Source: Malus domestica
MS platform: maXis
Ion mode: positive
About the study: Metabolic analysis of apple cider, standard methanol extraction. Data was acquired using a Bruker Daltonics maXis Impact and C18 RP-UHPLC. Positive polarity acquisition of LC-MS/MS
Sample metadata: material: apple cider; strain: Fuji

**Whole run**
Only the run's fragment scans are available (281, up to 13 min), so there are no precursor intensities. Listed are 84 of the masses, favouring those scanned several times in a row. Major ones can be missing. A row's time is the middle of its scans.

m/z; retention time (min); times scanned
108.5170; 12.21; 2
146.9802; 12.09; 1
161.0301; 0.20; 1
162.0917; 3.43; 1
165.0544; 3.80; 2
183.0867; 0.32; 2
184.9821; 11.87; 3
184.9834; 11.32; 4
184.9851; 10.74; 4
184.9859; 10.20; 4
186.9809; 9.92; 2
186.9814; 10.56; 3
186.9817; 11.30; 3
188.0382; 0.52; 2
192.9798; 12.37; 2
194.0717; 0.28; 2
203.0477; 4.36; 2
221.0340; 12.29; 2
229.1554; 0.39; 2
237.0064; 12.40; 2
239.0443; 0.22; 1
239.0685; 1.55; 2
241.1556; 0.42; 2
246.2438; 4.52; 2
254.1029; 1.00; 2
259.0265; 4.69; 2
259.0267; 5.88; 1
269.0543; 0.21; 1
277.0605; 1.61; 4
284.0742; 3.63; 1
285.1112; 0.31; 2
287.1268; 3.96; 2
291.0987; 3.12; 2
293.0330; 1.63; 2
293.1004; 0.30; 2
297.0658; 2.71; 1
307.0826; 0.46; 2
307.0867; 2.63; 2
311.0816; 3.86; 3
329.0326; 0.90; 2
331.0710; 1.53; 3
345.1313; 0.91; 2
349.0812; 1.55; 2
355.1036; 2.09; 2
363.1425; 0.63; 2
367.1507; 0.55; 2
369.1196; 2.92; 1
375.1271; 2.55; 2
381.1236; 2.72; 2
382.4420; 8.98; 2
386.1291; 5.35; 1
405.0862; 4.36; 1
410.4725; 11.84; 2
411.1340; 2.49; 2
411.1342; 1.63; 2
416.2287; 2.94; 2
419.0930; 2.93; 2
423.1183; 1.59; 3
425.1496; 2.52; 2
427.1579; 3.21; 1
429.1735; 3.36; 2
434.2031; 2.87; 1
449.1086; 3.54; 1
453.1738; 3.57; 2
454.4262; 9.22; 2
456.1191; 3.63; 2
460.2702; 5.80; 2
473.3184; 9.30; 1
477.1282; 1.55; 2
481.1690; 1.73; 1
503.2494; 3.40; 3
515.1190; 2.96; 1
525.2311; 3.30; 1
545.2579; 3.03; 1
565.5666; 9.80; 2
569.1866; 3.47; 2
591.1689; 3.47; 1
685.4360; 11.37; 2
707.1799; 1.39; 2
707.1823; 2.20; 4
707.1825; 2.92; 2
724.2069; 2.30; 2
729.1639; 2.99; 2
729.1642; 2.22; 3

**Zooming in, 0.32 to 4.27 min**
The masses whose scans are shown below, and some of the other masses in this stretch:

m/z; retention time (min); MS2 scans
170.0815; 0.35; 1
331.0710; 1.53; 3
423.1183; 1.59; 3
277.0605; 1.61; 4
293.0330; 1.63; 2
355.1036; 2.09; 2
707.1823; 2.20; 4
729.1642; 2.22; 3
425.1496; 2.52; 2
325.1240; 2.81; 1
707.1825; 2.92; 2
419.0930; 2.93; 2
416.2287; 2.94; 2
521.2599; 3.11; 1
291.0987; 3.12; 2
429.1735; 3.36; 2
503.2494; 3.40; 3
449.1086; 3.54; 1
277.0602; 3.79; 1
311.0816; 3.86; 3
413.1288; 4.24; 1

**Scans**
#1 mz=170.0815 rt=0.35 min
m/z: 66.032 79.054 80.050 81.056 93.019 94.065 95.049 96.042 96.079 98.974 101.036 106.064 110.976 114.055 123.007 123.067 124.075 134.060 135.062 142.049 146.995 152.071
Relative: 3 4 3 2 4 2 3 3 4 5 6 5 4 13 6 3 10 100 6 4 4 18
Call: Best ion formula, uncertain: C8H12NO3+. A better scan would help confirm this. (p = 0.83).
Structure candidates for C8H11NO3 [M+H]+, most likely first:
19% pyridoxine, Cc1ncc(CO)c(CO)c1O
81% something else
Peaks:
79.054: C6H7+ (C2H5NO3 lost)
106.064: C7H8N+ (CH2O2 + H2O lost)
114.055: C5H8NO2+ (C3H4O lost)
124.075: C7H10NO+ (CH2O2 lost)
134.060: C8H8NO+ (2 H2O lost)
152.071: C8H10NO2+ (H2O lost)

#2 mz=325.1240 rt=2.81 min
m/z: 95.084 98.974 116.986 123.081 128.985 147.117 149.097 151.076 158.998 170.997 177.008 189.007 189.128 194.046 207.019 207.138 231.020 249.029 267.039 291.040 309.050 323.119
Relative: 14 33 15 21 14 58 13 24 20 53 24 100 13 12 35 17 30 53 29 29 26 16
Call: Likely metal adduct ion. (p = 0.55)

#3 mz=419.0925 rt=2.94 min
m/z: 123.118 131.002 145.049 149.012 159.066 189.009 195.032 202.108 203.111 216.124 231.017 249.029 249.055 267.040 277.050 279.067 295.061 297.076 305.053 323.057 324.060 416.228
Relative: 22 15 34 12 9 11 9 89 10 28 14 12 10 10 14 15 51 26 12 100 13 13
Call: Fragments with one fitting formula: 159.066 C8H7N4+.

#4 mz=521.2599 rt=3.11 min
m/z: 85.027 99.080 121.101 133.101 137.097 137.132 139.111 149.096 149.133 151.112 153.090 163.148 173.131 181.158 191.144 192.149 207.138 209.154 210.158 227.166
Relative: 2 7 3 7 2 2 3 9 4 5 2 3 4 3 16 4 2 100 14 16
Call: Fragments with one fitting formula: 149.096 C10H13O+, 133.101 C10H13+.

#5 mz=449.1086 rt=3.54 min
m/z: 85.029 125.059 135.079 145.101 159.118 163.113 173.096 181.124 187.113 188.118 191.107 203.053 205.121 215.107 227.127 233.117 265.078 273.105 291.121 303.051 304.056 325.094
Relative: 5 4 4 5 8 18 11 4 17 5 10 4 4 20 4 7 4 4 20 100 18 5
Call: Composition C21H21O11+; not identified further.

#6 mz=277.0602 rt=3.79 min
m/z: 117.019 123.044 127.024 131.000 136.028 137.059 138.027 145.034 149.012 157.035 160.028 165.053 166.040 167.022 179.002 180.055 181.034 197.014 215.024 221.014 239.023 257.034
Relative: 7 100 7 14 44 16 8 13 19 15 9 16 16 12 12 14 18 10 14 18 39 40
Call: Probably not a sample metabolite as such: calcium adduct ion, CaC10H16NO4Na+. (p = 0.55)

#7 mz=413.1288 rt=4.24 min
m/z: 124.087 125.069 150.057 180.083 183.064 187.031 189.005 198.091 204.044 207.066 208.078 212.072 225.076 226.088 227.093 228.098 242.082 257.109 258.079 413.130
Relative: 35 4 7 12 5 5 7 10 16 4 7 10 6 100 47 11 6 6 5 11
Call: Best ion formula, uncertain: C20H21N4O4S+. (p = 0.64). Class: Benzene and substituted derivatives.
Structure candidates for C20H20N4O4S [M+H]+, most likely first:
9% COc1cccc(C=Nc2ccc(S(=O)(=O)Nc3nc(C)cc(C)n3)cc2)c1O
4% COC1=CC(=CNc2ccc(S(=O)(=O)Nc3nc(C)cc(C)n3)cc2)C=CC1=O (in silico)
87% something else
Peaks:
124.087: C6H10N3+
180.083: C10H14NS+
187.031: C10H7N2S+
198.091: C13H12NO+
207.066: C12H7N4+
225.076: C12H9N4O+
226.088: C9H14N4OS+•
242.082: C14H12NO3+
258.079: C11H16NO4S+
413.130: C20H21N4O4S+ precursor

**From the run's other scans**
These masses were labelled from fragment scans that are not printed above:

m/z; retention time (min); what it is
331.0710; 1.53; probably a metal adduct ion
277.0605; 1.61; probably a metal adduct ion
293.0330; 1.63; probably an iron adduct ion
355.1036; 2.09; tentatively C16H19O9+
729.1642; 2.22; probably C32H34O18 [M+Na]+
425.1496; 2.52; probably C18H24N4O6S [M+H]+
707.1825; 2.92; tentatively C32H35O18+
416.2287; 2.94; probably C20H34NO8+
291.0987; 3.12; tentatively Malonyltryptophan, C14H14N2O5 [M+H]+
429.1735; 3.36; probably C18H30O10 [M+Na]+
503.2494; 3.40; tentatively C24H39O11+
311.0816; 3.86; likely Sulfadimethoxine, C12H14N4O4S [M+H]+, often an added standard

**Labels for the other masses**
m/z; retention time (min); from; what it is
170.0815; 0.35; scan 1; tentatively C8H12NO3+
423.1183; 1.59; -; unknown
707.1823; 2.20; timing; probably [M+H]+ of the molecule that gives 729.1642 (C32H34O18)
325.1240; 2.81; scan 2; probably a metal adduct ion
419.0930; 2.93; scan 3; unknown
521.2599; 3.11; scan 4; unknown
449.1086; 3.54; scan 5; probably C21H21O11+
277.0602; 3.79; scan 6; probably a calcium adduct ion
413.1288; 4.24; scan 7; tentatively C20H21N4O4S+

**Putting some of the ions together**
- At 2.22 min, 2 masses probably come from one molecule, C32H34O18: 729.1642 [M+Na]+ and 707.1823 [M+H]+.